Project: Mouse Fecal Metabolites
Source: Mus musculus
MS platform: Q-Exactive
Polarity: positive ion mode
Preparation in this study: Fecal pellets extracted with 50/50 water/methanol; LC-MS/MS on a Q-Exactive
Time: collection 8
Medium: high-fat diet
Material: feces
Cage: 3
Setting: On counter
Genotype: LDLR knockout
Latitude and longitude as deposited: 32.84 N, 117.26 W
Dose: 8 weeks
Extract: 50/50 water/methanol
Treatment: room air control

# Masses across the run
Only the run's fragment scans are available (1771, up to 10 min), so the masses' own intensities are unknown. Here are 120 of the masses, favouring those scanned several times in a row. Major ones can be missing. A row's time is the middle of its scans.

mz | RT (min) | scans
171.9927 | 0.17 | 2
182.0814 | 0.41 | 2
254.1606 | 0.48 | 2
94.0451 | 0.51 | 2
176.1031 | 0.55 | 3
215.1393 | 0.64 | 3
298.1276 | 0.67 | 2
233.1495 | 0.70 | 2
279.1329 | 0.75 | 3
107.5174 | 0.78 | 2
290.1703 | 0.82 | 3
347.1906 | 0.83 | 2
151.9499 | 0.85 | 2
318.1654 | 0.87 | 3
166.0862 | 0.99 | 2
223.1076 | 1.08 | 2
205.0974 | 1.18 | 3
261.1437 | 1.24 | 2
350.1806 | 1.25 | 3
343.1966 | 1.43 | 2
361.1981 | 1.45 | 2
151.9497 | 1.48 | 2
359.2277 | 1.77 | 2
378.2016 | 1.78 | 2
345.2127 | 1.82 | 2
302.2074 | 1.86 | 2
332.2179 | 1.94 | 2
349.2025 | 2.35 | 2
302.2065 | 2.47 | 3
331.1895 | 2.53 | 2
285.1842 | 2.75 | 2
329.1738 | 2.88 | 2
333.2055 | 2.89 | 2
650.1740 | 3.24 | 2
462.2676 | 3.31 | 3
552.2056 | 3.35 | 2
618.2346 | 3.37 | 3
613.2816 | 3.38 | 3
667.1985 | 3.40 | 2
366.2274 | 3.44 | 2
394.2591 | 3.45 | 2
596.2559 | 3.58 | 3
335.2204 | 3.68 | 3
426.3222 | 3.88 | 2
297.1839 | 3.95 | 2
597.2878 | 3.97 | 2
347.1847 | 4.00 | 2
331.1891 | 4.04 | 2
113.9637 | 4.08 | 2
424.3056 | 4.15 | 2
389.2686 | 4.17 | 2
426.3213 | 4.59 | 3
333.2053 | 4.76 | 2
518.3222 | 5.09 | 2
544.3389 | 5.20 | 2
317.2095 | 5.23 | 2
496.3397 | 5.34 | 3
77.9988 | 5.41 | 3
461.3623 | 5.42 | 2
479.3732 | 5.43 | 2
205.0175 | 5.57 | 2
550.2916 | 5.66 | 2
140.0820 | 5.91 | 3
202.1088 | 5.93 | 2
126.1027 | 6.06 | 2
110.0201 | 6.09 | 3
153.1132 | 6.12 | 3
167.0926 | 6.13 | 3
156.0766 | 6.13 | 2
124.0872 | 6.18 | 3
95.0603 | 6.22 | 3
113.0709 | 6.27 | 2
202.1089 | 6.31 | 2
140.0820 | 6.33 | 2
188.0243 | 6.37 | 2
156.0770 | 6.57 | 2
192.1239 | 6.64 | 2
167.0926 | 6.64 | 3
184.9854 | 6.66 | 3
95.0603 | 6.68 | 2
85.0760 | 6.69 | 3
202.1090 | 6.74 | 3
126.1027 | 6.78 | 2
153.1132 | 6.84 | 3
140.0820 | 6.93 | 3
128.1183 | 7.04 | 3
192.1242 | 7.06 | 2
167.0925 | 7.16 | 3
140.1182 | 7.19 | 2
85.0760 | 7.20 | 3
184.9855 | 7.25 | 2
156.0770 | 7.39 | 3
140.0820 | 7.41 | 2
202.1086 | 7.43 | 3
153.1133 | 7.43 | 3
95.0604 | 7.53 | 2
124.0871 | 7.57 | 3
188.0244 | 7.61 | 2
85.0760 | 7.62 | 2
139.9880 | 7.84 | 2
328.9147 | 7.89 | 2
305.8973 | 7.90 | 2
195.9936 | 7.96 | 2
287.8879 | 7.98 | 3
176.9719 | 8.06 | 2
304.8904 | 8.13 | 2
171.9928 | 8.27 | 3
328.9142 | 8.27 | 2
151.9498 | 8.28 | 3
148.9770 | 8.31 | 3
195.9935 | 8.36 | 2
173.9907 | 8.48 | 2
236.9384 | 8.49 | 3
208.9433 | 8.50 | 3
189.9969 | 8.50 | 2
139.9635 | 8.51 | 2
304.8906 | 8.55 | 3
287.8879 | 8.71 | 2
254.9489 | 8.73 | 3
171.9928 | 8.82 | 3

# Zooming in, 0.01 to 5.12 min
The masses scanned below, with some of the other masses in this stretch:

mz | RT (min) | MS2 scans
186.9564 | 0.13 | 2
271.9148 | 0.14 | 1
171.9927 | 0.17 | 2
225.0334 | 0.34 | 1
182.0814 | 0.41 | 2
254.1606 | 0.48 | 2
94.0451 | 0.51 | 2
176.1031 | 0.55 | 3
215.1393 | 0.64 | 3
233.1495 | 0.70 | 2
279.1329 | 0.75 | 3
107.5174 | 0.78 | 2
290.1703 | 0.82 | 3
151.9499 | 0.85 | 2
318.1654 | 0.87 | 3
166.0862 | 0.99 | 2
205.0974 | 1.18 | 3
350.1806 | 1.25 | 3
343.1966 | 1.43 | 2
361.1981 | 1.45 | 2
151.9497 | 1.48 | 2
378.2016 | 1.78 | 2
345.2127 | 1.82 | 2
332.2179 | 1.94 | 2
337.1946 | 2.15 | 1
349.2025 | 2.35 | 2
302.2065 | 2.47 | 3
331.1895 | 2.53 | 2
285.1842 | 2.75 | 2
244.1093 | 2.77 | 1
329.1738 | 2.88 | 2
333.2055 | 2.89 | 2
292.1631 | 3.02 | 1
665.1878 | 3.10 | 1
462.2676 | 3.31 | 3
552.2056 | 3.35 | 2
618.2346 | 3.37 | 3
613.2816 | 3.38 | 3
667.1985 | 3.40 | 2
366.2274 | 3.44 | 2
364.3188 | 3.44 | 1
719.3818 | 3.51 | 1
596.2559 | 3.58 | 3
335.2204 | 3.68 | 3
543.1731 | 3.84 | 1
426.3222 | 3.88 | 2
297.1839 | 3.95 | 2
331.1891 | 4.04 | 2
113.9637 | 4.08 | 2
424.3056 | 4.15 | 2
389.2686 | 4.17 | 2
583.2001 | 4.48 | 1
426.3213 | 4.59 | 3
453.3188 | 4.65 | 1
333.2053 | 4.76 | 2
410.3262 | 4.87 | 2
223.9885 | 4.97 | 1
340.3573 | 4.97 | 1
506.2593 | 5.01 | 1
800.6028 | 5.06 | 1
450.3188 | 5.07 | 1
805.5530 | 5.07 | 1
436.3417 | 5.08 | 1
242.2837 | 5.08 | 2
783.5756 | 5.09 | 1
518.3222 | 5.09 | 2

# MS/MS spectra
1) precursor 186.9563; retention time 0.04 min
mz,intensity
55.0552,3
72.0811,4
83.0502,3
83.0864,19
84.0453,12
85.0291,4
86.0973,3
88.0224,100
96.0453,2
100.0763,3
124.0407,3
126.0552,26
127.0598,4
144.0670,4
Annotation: Reads as inorganic or metal-containing ion. This scan alone may not settle the call.

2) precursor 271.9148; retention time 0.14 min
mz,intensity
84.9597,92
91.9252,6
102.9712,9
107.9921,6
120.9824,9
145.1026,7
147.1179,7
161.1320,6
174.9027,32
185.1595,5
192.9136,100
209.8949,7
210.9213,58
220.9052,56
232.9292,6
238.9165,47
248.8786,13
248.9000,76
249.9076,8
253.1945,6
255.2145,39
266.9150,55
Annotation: Reads as inorganic or metal-containing ion.

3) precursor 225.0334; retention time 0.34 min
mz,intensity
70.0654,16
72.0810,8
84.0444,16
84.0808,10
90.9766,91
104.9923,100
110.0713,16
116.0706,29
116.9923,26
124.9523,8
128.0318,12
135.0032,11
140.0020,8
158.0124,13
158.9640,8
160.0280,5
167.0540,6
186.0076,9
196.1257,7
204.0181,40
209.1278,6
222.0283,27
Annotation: By mass alone: 84.0444 C4H6NO+. Possible markers: 84.0444 (glutamate or glutamine fragment). Formula: undetermined. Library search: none.

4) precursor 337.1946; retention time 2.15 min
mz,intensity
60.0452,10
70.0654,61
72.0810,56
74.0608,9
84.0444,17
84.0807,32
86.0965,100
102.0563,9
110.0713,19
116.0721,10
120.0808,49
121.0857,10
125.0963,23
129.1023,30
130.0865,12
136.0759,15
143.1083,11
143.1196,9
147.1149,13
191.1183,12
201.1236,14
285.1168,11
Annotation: Tentative composition C17H26N3O4+. What was isolated is the M+1 isotope of that ion.

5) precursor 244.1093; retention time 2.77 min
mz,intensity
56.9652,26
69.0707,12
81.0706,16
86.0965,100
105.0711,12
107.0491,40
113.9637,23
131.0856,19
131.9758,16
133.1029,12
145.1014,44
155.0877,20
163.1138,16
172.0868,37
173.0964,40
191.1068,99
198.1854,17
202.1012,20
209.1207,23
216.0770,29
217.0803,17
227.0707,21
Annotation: Mass differences fit C2H4 to 216.0770. By mass alone: 145.1014 C11H13+, 131.0856 C10H11+, 86.0965 C5H12N+, 81.0706 C6H9+, 69.0707 C5H9+. Possible markers: 86.0965 (leucine or isoleucine immonium). Ranked ion formulas (unconfirmed): C11H19NO3P+, score 0.28. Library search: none.

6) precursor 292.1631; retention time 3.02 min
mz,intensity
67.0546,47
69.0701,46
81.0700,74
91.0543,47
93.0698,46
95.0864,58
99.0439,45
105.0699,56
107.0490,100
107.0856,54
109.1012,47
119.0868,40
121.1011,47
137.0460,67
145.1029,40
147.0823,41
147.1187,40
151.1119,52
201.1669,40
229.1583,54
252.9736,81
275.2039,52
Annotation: By mass alone: 121.1011 C9H13+, 109.1012 C8H13+, 107.0856 C8H11+, 105.0699 C8H9+, 95.0864 C7H11+, 93.0698 C7H9+, 91.0543 C7H7+, 81.0700 C6H9+, 69.0701 C5H9+, 67.0546 C5H7+. Possible markers: 91.0543 (benzyl or tropylium). Formula: undetermined. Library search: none.

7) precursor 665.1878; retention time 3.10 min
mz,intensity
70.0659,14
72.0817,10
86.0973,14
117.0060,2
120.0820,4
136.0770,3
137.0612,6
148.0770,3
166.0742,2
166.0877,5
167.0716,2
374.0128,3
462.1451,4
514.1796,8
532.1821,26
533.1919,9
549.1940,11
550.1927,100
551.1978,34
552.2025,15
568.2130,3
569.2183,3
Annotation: By mass alone: 86.0973 C5H12N+, 72.0817 C4H10N+, 70.0659 C4H8N+. Formula: undetermined. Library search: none.

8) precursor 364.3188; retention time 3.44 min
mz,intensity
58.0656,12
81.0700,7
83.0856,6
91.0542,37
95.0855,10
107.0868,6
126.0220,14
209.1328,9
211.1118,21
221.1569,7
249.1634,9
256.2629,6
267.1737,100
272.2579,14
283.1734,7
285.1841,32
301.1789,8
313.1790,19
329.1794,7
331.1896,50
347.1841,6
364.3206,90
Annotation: Tentative composition C23H42NO2+. This scan alone may not settle the call. Much of the strong signal is not assigned to this ion.

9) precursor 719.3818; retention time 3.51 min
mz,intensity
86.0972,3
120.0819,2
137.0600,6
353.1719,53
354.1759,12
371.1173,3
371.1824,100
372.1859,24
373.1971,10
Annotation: Tentative composition C40H56NaO10+. Class: Prenol lipids.
Fragment ions: m/z 137.0600 C8H9O2+; m/z 353.1719 C20H26NaO4+; m/z 371.1824 C20H28NaO5+

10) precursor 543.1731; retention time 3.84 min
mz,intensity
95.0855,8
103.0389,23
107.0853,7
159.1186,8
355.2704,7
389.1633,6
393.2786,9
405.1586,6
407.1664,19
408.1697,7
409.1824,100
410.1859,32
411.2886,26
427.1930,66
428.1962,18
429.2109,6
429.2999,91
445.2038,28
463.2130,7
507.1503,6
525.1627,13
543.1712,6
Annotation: Mass differences fit H2O to 525.1627. By mass alone: 107.0853 C8H11+, 103.0389 C4H7O3+, 95.0855 C7H11+. Formula: undetermined. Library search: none.

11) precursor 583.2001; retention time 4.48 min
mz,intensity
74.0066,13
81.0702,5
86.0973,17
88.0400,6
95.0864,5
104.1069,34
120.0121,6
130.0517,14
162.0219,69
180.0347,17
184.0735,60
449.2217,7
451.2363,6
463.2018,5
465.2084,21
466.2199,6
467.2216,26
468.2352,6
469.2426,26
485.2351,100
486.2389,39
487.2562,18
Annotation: By mass alone: 104.1069 C5H14NO+, 88.0400 C3H6NO2+, 86.0973 C5H12N+, 81.0702 C6H9+. Possible markers: 104.1069 (choline). Formula: undetermined. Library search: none.

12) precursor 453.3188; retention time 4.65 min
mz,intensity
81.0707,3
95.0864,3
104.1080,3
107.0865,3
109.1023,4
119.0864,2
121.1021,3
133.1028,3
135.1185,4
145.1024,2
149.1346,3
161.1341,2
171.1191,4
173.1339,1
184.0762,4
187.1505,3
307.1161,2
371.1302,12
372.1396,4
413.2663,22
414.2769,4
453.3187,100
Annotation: By mass alone: 121.1021 C9H13+, 119.0864 C9H11+, 109.1023 C8H13+, 107.0865 C8H11+, 104.1080 C5H14NO+, 95.0864 C7H11+, 81.0707 C6H9+. Formula: undetermined. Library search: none.

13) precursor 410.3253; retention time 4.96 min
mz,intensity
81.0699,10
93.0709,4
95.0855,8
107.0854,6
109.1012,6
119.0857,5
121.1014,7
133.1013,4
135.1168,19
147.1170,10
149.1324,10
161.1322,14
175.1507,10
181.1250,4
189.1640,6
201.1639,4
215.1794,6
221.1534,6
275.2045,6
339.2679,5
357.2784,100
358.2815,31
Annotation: [M+NH4]+ of C24H40O4; probably Deoxycholic acid, CC(CCC(=O)O)C1CCC2C3CCC4CC(O)CCC4(C)C3CC(O)C12C or a near isomer. Class: Steroids and steroid derivatives.
Possible structures for C24H40O4 [M+NH4]+ (probability): Deoxycholic acid, CC(CCC(=O)O)C1CCC2C3CCC4CC(O)CCC4(C)C3CC(O)C12C (41%); Hyodeoxycholic acid, CC(CCC(=O)O)C1CCC2C3CC(O)C4CC(O)CCC4(C)C3CCC12C (8%); ChenoDeoxyCholic acid, CC(CCC(=O)O)C1CCC2C3C(O)CC4CC(O)CCC4(C)C3CCC12C (8%); CC(CCC(=O)O)C1CCC2C3CCC4CC(O)CCC4(C)C3C(O)CC12C (4%); 11beta,12beta-Dihydroxy-5beta-cholan-24-oic Acid, CC(CCC(=O)O)C1CCC2C3CCC4CCCCC4(C)C3C(O)C(O)C12C (4%); something else (35%)
Fragment ions: m/z 81.0699 C6H9+; m/z 93.0709 C7H9+; m/z 95.0855 C7H11+; m/z 107.0854 C8H11+; m/z 109.1012 C8H13+; m/z 119.0857 C9H11+; m/z 121.1014 C9H13+; m/z 133.1013 C10H13+; m/z 135.1168 C10H15+; m/z 147.1170 C11H15+; m/z 149.1324 C11H17+; m/z 161.1322 C12H17+; m/z 189.1640 C14H21+; m/z 201.1639 C15H21+; m/z 215.1794 C16H23+; m/z 221.1534 C14H21O2+; m/z 339.2679 C24H35O+; m/z 357.2784 C24H37O2+ (2 H2O + NH3 lost)

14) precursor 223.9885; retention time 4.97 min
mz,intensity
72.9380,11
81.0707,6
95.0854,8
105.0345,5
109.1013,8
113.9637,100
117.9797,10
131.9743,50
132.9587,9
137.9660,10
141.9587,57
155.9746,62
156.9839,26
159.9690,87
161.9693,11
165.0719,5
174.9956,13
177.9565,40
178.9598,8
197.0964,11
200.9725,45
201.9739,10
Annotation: Reads as inorganic or metal-containing ion.

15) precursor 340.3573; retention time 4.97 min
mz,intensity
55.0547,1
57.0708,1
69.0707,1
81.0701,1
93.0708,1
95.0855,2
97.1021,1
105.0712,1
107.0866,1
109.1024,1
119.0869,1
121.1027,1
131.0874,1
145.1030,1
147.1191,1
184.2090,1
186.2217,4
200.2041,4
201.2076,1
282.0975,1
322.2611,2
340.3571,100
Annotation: Likely formula C22H46NO ([M]+, ion C22H46NO+). This scan alone may not settle the call.
Possible structures for C22H46NO [M]+ (probability): CCCCCCCCCC[N+](C)(C)CCCCCCCCC(C)=O (in silico) (19%); something else (81%)
Fragment ions: m/z 55.0547 C4H7+; m/z 57.0708 C4H9+; m/z 69.0707 C5H9+; m/z 81.0701 C6H9+; m/z 93.0708 C7H9+; m/z 95.0855 C7H11+; m/z 97.1021 C7H13+; m/z 107.0866 C8H11+; m/z 186.2217 C12H28N+; m/z 340.3571 C22H46NO+ (precursor)

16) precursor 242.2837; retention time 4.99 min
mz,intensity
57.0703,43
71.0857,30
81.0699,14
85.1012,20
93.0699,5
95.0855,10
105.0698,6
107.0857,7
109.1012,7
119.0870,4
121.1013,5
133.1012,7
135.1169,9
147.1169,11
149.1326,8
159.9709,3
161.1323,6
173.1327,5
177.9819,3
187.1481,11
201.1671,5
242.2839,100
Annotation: The ion is C16H36N+. This scan alone may not settle the call.

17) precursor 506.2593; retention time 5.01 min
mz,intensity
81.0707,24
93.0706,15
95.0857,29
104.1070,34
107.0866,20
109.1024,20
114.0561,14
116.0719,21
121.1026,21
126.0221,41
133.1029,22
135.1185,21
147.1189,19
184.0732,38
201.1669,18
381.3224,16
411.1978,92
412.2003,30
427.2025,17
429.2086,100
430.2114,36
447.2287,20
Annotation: By mass alone: 114.0561 C5H8NO2+, 107.0866 C8H11+, 104.1070 C5H14NO+, 95.0857 C7H11+, 93.0706 C7H9+, 81.0707 C6H9+. Possible markers: 104.1070 (choline). Formula: undetermined. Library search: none.

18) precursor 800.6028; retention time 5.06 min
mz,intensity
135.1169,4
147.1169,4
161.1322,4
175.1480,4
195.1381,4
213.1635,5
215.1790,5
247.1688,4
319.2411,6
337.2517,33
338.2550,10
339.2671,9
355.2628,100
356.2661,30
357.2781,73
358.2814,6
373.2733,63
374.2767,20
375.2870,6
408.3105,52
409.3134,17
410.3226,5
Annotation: Tentative composition C48H82NO8+. This ion alone may not settle the call.
Fragment ions: m/z 135.1169 C10H15+; m/z 161.1322 C12H17+; m/z 195.1381 C12H19O2+; m/z 213.1635 C16H21+; m/z 215.1790 C16H23+; m/z 247.1688 C16H23O2+; m/z 319.2411 C24H31+; m/z 337.2517 C24H33O+; m/z 339.2671 C24H35O+; m/z 355.2628 C24H35O2+; m/z 357.2781 C24H37O2+; m/z 373.2733 C24H37O3+; m/z 375.2870 C24H39O3+; m/z 408.3105 C24H42NO4+

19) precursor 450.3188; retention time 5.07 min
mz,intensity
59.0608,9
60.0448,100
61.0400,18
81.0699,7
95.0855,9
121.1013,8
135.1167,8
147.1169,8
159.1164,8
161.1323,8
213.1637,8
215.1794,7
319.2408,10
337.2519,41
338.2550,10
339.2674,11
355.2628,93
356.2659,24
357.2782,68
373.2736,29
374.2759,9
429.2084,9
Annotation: Tentative composition C26H44NO5+. Class: Steroids and steroid derivatives.
Fragment ions: m/z 81.0699 C6H9+; m/z 95.0855 C7H11+; m/z 121.1013 C9H13+; m/z 135.1167 C10H15+; m/z 147.1169 C11H15+; m/z 159.1164 C12H15+; m/z 161.1323 C12H17+; m/z 213.1637 C16H21+; m/z 215.1794 C16H23+; m/z 319.2408 C24H31+; m/z 337.2519 C24H33O+; m/z 339.2674 C24H35O+; m/z 355.2628 C24H35O2+; m/z 357.2782 C24H37O2+ (C2H7NO3 lost); m/z 373.2736 C24H37O3+ (C2H7NO2 lost)

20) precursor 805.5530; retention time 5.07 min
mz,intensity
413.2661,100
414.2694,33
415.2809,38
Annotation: Likely formula C48H78O8 ([M+Na]+, ion C48H78NaO8+). This ion alone may not settle the call.
Fragment ions: m/z 415.2809 C24H40NaO4+

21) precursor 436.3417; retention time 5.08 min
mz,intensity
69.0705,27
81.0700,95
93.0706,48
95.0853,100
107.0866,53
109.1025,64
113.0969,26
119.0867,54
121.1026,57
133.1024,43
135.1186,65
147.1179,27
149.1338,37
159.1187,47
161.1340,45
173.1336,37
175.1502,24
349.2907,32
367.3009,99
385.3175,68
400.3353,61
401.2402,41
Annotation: Tentative composition C26H46NO4+.

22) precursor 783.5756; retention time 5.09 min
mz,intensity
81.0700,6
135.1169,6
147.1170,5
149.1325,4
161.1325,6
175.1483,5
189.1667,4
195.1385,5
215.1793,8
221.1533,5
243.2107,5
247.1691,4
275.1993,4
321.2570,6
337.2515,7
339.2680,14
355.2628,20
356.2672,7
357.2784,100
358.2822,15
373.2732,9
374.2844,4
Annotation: Elutes with scan 20, and together they fit one molecule, C48H78O8, as [M+Na]+ there and [M+H]+ here. Tentatively CC(CCC(=O)O)C1CCC2C3C(O)CC4CC(OC(=O)CCC(C)C5CCC6C7C(O)CC8CC(O)CCC8(C)C7CC(O)C56C)CCC4(C)C3CCC12C or a related isomer (C48H78O8, [M+H]+).
Possible structures for C48H78O8 [M+H]+ (probability): CC(CCC(=O)O)C1CCC2C3C(O)CC4CC(OC(=O)CCC(C)C5CCC6C7C(O)CC8CC(O)CCC8(C)C7CC(O)C56C)CCC4(C)C3CCC12C (38%); CC(CCC(=O)OC1CCC2(C)C(C1)CC(O)C1C2CC(O)C2(C)C(C(C)CCC(=O)O)CCC12)C1CCC2C3CCC4CC(O)CCC4(C)C3CC(O)C12C (10%); CC(CCC(=O)OC1CCC2(C)C(C1)CC(O)C1C2CC(O)C2(C)C(C(C)CCC(=O)O)CCC12)C1CCC2C3C(O)CC4CC(O)CCC4(C)C3CCC12C (7%); something else (45%)
Fragment ions: m/z 81.0700 C6H9+; m/z 135.1169 C10H15+; m/z 147.1170 C11H15+; m/z 149.1325 C11H17+; m/z 161.1325 C12H17+; m/z 175.1483 C13H19+; m/z 195.1385 C12H19O2+; m/z 215.1793 C16H23+; m/z 221.1533 C14H21O2+; m/z 243.2107 C18H27+; m/z 275.1993 C18H27O2+; m/z 321.2570 C24H33+; m/z 337.2515 C24H33O+; m/z 339.2680 C24H35O+; m/z 355.2628 C24H35O2+; m/z 357.2784 C24H37O2+; m/z 373.2732 C24H37O3+

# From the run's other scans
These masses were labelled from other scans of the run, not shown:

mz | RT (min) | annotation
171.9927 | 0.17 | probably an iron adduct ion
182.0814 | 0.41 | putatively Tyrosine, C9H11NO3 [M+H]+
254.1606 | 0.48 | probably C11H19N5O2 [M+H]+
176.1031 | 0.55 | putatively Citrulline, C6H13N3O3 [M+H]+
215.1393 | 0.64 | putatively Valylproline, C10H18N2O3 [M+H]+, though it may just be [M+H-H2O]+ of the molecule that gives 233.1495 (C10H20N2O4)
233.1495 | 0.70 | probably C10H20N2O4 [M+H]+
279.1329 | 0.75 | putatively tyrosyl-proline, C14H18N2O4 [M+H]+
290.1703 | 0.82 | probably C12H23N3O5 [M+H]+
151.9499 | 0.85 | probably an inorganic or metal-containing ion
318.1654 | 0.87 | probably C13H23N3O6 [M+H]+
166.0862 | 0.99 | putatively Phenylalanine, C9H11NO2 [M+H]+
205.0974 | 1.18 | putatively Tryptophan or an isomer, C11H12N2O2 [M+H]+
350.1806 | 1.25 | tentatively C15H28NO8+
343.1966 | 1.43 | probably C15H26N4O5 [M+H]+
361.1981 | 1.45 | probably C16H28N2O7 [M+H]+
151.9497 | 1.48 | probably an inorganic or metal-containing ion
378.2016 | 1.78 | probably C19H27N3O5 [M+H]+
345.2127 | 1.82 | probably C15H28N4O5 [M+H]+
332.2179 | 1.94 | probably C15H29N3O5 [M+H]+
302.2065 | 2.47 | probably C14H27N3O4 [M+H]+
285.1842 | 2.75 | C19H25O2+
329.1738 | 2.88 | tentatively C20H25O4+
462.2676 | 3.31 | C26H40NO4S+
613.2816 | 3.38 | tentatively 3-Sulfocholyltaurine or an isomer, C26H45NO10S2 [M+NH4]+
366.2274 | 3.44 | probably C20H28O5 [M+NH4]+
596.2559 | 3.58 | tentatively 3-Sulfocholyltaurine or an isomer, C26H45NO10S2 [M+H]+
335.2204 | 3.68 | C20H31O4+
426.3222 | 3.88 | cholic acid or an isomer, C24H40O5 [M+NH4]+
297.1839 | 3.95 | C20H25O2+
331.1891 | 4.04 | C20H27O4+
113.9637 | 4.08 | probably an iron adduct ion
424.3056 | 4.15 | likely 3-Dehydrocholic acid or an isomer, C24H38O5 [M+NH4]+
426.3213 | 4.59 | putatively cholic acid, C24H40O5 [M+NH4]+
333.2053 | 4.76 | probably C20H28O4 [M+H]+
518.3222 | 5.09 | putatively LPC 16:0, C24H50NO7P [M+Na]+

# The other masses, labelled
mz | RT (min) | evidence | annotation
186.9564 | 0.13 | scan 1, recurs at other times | probably an inorganic or metal-containing ion (perhaps background, or a peak's tail)
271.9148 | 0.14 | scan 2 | probably an inorganic or metal-containing ion
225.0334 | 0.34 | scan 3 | unknown
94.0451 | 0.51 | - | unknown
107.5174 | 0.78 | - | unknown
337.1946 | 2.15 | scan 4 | perhaps an isotope peak of C17H26N3O4+
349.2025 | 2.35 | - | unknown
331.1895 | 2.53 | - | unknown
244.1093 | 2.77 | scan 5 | unknown
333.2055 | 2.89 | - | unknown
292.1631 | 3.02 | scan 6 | unknown
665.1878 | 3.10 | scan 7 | unknown
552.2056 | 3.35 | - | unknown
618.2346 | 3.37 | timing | probably [M+Na]+ of the molecule that gives 613.2816 (tentatively 3-Sulfocholyltaurine or an isomer)
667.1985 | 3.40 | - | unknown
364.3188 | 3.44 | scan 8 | tentatively C23H42NO2+ (the spectrum may be mixed)
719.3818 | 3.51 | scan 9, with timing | probably [2M+Na]+ of the molecule that gives 366.2274 (C20H28O5)
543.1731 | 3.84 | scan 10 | unknown
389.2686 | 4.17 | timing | probably [M+H-H2O]+ of the molecule that gives 424.3056 (likely 3-Dehydrocholic acid or an isomer)
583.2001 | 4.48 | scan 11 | unknown
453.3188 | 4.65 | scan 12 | unknown
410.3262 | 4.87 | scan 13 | likely Deoxycholic acid or an isomer, C24H40O4 [M+NH4]+
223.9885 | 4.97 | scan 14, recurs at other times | probably an inorganic or metal-containing ion (perhaps background, or a peak's tail)
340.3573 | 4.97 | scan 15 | probably C22H46NO [M]+
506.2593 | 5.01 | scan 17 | unknown
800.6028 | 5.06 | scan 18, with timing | probably [M+NH4]+ of the molecule that gives 783.5756 (C48H78O8)
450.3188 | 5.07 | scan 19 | tentatively C26H44NO5+
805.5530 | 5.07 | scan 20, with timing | probably [M+Na]+ of the molecule that gives 783.5756 (C48H78O8)
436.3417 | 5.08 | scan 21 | tentatively C26H46NO4+
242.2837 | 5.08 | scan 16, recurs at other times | probably C16H36N+ (perhaps background, or a peak's tail)
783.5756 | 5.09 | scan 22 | tentatively CC(CCC(=O)O)C1CCC2C3C(O)CC4CC(OC(=O)CCC(C)C5CCC6C7C(O)CC8CC(O)CCC8(C)C7CC(O)C56C)CCC4(C)C3CCC12C or an isomer, C48H78O8 [M+H]+

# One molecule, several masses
- At 3.38 min, 2 masses probably come from one molecule, tentatively 3-Sulfocholyltaurine or an isomer (C26H45NO10S2): 613.2816 [M+NH4]+ and 618.2346 [M+Na]+.
- At 3.44 min, 2 masses probably come from one molecule, C20H28O5: 366.2274 [M+NH4]+ and 719.3818 [2M+Na]+.
- At 4.15 min, 2 masses probably come from one molecule, likely 3-Dehydrocholic acid or an isomer (C24H38O5): 424.3056 [M+NH4]+ and 389.2686 [M+H-H2O]+.
- At 5.09 min, 3 masses probably come from one molecule, tentatively CC(CCC(=O)O)C1CCC2C3C(O)CC4CC(OC(=O)CCC(C)C5CCC6C7C(O)CC8CC(O)CCC8(C)C7CC(O)C56C)CCC4(C)C3CCC12C or an isomer (C48H78O8): 783.5756 [M+H]+, 805.5530 [M+Na]+ and 800.6028 [M+NH4]+.